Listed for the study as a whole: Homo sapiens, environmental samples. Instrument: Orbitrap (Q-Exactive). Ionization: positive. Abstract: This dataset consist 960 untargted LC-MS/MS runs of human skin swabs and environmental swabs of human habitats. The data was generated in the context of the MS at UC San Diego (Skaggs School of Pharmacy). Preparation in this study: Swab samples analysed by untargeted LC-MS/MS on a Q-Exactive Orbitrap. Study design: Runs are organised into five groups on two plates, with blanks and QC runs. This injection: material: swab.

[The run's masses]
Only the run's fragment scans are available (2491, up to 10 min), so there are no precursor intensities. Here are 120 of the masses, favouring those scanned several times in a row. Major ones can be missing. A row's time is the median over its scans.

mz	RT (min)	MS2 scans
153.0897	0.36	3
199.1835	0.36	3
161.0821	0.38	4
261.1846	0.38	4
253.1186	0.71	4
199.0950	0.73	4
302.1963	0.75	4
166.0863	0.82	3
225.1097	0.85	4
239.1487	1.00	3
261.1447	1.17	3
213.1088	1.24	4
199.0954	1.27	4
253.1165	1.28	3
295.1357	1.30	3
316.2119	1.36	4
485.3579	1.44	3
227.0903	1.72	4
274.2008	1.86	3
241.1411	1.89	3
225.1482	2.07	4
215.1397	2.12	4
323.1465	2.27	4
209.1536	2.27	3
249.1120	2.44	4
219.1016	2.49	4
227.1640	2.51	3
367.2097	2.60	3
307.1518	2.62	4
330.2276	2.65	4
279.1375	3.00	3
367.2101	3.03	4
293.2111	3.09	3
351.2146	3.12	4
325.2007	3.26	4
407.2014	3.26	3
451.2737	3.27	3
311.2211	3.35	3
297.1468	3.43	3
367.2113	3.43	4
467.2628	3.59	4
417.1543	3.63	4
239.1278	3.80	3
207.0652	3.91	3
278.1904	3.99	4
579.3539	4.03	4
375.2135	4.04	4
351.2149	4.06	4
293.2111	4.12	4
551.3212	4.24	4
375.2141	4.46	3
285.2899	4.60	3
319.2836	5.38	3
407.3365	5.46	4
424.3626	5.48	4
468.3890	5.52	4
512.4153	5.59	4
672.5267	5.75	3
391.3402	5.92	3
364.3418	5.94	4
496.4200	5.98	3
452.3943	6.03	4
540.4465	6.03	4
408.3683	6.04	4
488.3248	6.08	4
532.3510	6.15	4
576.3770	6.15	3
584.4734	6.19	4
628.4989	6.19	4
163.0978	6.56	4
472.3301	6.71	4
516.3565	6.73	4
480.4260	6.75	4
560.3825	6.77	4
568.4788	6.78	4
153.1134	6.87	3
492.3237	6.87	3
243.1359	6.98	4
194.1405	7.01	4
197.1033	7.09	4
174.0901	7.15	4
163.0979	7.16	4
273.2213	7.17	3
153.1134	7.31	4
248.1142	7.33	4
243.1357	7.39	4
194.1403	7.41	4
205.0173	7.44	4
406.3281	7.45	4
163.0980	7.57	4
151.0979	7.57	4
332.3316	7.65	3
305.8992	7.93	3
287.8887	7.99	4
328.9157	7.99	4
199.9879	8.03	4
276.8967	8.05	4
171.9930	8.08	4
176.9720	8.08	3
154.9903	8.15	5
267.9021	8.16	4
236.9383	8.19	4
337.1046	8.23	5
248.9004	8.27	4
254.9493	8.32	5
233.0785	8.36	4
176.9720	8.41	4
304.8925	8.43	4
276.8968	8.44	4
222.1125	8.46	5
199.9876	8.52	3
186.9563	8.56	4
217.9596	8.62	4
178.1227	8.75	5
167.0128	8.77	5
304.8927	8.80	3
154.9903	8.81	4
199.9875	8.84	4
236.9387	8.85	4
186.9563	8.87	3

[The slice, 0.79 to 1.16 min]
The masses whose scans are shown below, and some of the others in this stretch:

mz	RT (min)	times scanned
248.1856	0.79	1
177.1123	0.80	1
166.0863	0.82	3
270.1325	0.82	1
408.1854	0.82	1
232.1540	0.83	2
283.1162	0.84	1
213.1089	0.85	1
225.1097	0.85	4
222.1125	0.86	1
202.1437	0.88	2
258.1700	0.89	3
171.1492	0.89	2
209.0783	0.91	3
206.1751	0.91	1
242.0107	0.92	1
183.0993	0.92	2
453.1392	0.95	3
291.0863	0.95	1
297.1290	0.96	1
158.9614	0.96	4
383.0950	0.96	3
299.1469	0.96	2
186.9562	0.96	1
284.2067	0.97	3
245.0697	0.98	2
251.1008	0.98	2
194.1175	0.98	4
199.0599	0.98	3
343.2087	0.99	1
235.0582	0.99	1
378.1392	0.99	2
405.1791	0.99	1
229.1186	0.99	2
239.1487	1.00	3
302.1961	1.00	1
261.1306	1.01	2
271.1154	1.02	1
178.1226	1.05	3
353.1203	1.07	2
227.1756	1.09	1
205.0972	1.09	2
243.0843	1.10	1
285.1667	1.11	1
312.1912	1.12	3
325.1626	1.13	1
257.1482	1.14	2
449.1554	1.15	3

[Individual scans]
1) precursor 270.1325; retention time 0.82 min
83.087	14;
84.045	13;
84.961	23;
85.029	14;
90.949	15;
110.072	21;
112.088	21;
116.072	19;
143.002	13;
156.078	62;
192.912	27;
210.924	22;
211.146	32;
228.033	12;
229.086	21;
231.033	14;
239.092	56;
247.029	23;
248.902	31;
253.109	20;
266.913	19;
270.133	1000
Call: Ion formula probably C13H20NO5+. A better scan would help confirm this.

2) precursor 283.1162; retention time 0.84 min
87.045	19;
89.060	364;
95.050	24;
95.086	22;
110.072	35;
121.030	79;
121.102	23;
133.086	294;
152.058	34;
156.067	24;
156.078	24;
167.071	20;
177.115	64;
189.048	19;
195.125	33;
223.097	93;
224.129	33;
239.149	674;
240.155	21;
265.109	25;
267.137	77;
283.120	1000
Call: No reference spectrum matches. No formula scored well. Small ions: 133.086 C6H13O3+, 89.060 C4H9O2+. Possible markers: 133.086 (polyethylene glycol unit), 89.060 (polyethylene glycol unit).

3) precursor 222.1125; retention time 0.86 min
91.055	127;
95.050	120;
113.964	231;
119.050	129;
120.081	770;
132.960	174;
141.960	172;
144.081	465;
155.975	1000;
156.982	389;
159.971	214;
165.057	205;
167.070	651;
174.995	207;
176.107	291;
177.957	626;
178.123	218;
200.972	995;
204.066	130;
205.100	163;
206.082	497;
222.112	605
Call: Ion formula probably C12H16NO3+. A better scan would help confirm this. Much of the strong signal is not assigned to this ion.

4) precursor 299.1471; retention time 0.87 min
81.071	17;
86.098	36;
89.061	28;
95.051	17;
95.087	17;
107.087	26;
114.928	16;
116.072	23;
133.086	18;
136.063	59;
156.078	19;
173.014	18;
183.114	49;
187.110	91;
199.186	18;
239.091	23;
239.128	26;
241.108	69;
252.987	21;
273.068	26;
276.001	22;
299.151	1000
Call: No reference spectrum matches. No formula scored well. Small ions: 133.086 C6H13O3+. Possible markers: 133.086 (polyethylene glycol unit).

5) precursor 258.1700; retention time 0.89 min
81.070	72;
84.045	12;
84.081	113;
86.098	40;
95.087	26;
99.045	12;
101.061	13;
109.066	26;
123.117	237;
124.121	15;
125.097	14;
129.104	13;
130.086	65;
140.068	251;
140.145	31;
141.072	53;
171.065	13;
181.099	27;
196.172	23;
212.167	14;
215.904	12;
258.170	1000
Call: Ion formula probably C13H24NO4+.
Peak formulas, by exact mass: 81.070 C6H9+; 84.081 C5H10N+; 101.061 C5H9O2+; 123.117 C9H15+; 130.086 C6H12NO2+; 171.065 C8H11O4+ (C5H13N lost); 258.170 C13H24NO4+ (precursor)

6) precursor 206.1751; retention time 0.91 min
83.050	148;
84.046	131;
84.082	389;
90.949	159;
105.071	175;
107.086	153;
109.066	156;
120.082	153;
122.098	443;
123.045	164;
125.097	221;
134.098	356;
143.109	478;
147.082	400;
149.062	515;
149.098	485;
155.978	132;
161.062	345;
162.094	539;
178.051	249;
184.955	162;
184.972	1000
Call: Ion formula probably C10H24NO3+. A better scan would help confirm this. Much of the strong signal is not assigned to this ion.

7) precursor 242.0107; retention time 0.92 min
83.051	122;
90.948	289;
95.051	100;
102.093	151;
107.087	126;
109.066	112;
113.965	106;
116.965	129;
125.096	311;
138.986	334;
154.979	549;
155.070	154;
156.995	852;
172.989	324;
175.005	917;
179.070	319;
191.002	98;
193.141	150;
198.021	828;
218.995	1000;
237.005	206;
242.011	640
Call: Probably not a sample metabolite as such: iron adduct ion, FeC8H12NO4+.

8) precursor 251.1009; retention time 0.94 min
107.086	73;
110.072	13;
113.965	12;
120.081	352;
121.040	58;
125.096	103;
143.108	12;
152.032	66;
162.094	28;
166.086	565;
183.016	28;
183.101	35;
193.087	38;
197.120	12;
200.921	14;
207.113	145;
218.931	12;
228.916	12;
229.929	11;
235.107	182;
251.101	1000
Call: Ion formula probably C10H16N2NaO4+. A better scan would help confirm this.
Structure candidates for C10H16N2O4 [M+Na]+, most likely first: 20% 3-(3,6-dioxo-5-propan-2-ylpiperazin-2-yl)propanoic acid, CC(C)C1NC(=O)C(CCC(=O)O)NC1=O; 80% not listed
Peak formulas, by exact mass: 107.086 C8H11+; 120.081 C8H10N+; 121.040 C6H5N2O+; 125.096 C8H13O+; 152.032 C5H7NNaO3+ (C5H9NO lost); 166.086 C9H12NO2+ (CH4NNaO2 lost); 183.101 C10H15O3+ (HN2NaO lost); 251.101 C10H16N2NaO4+ (precursor)

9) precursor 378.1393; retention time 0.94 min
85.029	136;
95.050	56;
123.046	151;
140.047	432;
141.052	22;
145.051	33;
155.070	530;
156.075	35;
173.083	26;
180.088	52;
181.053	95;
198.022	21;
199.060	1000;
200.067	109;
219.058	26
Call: Glucosyringic acid, COc1cc(C(=O)O)cc(OC)c1OC1OC(CO)C(O)C(O)C1O or a close isomer (C15H20O10, [M+NH4]+). Likely class: Tannins.
Structure candidates for C15H20O10 [M+NH4]+, most likely first: 40% Glucosyringic acid, COc1cc(C(=O)O)cc(OC)c1OC1OC(CO)C(O)C(O)C1O; 12% Benzoic acid + 1O, 2MeO, O-Hex, COc1cc(C(=O)OC2OC(CO)C(O)C(O)C2O)cc(OC)c1O; 48% not listed
Peak formulas, by exact mass: 85.029 C4H5O2+; 140.047 C7H8O3+•; 155.070 C8H11O3+; 180.088 C6H14NO5+; 199.060 C9H11O5+

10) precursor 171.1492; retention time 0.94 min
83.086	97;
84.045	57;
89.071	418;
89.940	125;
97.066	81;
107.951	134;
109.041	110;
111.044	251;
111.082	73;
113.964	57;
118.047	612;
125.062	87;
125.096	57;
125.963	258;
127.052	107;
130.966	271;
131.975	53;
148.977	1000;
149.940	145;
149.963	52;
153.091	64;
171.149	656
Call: Ion formula probably C9H19N2O+. A better scan would help confirm this. Much of the strong signal is not assigned to this ion.

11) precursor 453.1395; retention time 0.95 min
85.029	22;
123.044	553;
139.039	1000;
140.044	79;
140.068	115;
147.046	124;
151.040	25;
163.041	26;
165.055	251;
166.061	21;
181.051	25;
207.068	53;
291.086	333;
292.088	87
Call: [M+H]+ of C21H24O11; a weak lead is Catechin 7-O-glucopyranoside, OCC1OC(Oc2cc(O)c3c(c2)OC(c2ccc(O)c(O)c2)C(O)C3)C(O)C(O)C1O or something close to it. Likely class: Flavonoids.
Peak formulas, by exact mass: 123.044 C7H7O2+; 139.039 C7H7O3+; 165.055 C9H9O3+; 291.086 C15H15O6+

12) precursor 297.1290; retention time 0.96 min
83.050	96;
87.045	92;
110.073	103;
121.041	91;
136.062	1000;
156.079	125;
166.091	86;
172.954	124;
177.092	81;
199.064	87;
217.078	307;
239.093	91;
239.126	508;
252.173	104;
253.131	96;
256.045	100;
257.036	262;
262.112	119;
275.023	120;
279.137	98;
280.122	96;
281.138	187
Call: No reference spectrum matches. No formula scored well. Small ions: 136.062 C5H6N5+. Possible markers: 136.062 (protonated adenine).

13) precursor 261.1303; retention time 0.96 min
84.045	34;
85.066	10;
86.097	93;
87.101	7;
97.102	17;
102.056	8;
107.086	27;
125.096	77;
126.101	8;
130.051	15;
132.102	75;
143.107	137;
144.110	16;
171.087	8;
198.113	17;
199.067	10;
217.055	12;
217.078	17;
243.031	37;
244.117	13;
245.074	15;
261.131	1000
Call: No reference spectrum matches. Candidate ion formulas, none certain: C8H17N6O4+, score 0.35. Small ions: 171.087 C6H11N4O2+, 132.102 C6H14NO2+, 125.096 C8H13O+, 107.086 C8H11+, 97.102 C7H13+.

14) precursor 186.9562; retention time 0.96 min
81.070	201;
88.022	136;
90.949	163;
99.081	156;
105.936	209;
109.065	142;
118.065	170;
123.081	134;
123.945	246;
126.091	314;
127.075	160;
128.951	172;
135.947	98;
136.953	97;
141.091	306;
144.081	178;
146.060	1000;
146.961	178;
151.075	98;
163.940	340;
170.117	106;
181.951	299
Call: Probably not a sample metabolite as such: iron adduct ion, FeC4H5NO4+. A better scan would help confirm this.

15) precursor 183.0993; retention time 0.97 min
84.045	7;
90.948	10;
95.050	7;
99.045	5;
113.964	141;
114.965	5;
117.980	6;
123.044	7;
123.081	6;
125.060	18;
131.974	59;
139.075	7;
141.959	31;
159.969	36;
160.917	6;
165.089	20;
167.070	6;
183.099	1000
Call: Ion formula probably C6H11N6O+. A better scan would help confirm this.

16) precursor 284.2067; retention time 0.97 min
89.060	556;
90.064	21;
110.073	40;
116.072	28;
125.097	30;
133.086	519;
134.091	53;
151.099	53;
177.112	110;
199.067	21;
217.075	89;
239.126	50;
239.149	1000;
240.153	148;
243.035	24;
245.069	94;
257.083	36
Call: [M+NH4]+ of C12H26O6; best candidate, uncertain: 3,6,9,12,15-Pentaoxaheptadecan-1-ol, CCOCCOCCOCCOCCOCCO. Likely class: Organooxygen compounds.
Structure candidates for C12H26O6 [M+NH4]+, most likely first: 53% 3,6,9,12,15-Pentaoxaheptadecan-1-ol, CCOCCOCCOCCOCCOCCO; 47% not listed
Peak formulas, by exact mass: 89.060 C4H9O2+; 133.086 C6H13O3+; 239.149 C10H23O6+ (C2H7N lost)

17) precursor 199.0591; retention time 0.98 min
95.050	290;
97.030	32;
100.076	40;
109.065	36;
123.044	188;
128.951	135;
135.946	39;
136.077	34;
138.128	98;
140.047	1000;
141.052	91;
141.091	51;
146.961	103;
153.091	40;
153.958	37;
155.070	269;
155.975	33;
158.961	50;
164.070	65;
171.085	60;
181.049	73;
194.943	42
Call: C9H11O5+; most likely C9H10O5 as [M+H]+. No structure assigned. A better scan would help confirm this.
Peak formulas, by exact mass: 95.050 C6H7O+; 123.044 C7H7O2+ (C2H4O3 lost); 140.047 C7H8O3+•; 155.070 C8H11O3+ (CO2 lost); 181.049 C9H9O4+ (H2O lost)

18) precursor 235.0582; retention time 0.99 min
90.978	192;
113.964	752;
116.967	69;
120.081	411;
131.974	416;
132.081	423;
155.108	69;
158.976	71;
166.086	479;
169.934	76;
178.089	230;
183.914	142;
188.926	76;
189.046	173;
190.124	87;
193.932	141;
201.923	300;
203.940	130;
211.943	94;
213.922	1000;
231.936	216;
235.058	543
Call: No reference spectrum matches. No formula scored well.

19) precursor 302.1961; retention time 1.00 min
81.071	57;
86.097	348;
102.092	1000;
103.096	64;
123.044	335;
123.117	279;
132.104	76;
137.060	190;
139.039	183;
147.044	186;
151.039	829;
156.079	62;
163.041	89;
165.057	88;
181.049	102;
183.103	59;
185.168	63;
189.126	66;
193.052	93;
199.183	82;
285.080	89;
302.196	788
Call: [M+H]+ of C15H27NO5; best candidate, uncertain: CC1(C)CC(OC(=O)CCC(=O)O)CC(C)(C)N1CCO. A better scan would help confirm this.
Structure candidates for C15H27NO5 [M+H]+, most likely first: 66% CC1(C)CC(OC(=O)CCC(=O)O)CC(C)(C)N1CCO; 34% not listed
Peak formulas, by exact mass: 86.097 C5H12N+; 102.092 C5H12NO+; 123.044 C7H7O2+; 123.117 C9H15+; 137.060 C8H9O2+; 139.039 C7H7O3+; 147.044 C9H7O2+; 151.039 C8H7O3+; 302.196 C15H28NO5+ (precursor)

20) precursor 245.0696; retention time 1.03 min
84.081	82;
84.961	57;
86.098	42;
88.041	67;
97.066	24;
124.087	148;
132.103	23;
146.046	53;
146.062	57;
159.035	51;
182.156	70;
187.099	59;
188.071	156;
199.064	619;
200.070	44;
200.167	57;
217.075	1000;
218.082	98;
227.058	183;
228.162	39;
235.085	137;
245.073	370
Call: Likely metal adduct ion.

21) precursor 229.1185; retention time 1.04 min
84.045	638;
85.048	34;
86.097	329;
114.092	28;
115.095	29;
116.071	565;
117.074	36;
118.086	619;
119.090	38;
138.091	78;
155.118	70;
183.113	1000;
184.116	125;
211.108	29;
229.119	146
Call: C10H16N2O4, [M+H]+: Pyroglutamylvaline or an isomer (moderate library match). CC(C)C(NC(=O)C1CCC(=O)N1)C(=O)O. Belongs to Organic acids and derivatives / Carboxylic acids and derivatives.
Peak formulas, by exact mass: 84.045 C4H6NO+; 86.097 C5H12N+; 116.071 C5H10NO2+; 118.086 C5H12NO2+; 138.091 C8H12NO+ (C2H5NO3 lost); 155.118 C8H15N2O+ (C2H2O3 lost); 183.113 C9H15N2O2+ (CH2O2 lost); 211.108 C10H15N2O3+ (H2O lost); 229.119 C10H17N2O4+ (precursor)

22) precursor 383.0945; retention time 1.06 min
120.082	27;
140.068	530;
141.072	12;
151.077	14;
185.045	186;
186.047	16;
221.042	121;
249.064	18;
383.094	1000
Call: Elutes with scan 9, and the two masses fit one molecule, C15H20O10, as [M+NH4]+ there and [M+Na]+ here. That would make the ion C15H20NaO10+.

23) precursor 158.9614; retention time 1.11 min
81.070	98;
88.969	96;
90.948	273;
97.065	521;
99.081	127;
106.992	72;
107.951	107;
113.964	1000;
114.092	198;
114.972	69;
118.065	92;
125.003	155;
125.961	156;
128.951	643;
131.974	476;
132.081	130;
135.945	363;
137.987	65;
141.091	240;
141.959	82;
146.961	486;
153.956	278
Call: Likely salt cluster ion.

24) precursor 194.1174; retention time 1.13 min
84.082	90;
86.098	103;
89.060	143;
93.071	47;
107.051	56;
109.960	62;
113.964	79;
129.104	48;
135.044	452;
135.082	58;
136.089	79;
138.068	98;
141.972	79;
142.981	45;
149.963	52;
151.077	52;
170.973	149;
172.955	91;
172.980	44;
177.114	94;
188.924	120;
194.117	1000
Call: Ion formula C11H16NO2+; adduct and structure open.

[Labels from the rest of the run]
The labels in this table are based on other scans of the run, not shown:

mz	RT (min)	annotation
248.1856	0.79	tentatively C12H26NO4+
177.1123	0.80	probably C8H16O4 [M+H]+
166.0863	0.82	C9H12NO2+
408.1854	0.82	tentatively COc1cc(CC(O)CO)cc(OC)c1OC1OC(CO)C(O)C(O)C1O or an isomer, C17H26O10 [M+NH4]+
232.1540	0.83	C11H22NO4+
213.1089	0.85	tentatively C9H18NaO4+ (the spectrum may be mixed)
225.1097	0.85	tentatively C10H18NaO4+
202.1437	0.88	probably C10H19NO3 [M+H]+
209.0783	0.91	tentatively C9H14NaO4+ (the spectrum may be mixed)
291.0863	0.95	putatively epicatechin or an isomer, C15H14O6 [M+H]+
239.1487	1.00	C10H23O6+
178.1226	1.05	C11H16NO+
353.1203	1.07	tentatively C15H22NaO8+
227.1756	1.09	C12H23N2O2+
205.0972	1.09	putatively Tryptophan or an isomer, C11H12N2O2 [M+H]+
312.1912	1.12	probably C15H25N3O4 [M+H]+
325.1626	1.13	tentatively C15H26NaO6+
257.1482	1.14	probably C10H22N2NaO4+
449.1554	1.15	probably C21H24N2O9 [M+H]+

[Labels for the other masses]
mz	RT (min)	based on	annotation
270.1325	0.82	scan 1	tentatively C13H20NO5+
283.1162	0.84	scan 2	unlabelled
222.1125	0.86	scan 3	tentatively C12H16NO3+ (the spectrum may be mixed)
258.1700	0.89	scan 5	tentatively C13H24NO4+
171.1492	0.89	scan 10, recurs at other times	tentatively C9H19N2O+ (the spectrum may be mixed) (perhaps background, or a peak's tail)
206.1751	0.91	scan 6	tentatively C10H24NO3+ (the spectrum may be mixed)
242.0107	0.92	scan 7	probably an iron adduct ion
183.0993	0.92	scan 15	tentatively C6H11N6O+
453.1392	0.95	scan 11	tentatively Catechin 7-O-glucopyranoside or an isomer, C21H24O11 [M+H]+
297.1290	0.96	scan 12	unlabelled
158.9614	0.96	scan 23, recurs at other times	probably a salt cluster ion (perhaps background, or a peak's tail)
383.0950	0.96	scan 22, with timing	probably [M+Na]+ of the molecule that gives 378.1392 (Glucosyringic acid or an isomer)
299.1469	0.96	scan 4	unlabelled
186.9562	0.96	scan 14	probably an iron adduct ion
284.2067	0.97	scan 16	tentatively 3,6,9,12,15-Pentaoxaheptadecan-1-ol, C12H26O6 [M+NH4]+, usually a lab contaminant
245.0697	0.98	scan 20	probably a metal adduct ion
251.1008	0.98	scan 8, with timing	probably [M+Na]+ of the molecule that gives 229.1186 (tentatively Pyroglutamylvaline or an isomer)
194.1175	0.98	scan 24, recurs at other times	probably C11H16NO2+ (perhaps background, or a peak's tail)
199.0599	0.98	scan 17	probably C9H10O5 [M+H]+
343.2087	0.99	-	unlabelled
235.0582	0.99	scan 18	unlabelled
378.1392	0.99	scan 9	Glucosyringic acid or an isomer, C15H20O10 [M+NH4]+
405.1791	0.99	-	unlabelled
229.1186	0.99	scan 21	tentatively Pyroglutamylvaline or an isomer, C10H16N2O4 [M+H]+
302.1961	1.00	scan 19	tentatively CC1(C)CC(OC(=O)CCC(=O)O)CC(C)(C)N1CCO, C15H27NO5 [M+H]+, usually a lab contaminant
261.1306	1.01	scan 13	unlabelled
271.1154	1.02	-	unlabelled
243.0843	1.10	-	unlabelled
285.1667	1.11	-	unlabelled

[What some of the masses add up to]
- At 0.99 min, 2 masses probably come from one molecule, Glucosyringic acid or an isomer (C15H20O10): 378.1392 [M+NH4]+ and 383.0950 [M+Na]+.
- At 0.99 min, 2 masses probably come from one molecule, tentatively Pyroglutamylvaline or an isomer (C10H16N2O4): 229.1186 [M+H]+ and 251.1008 [M+Na]+.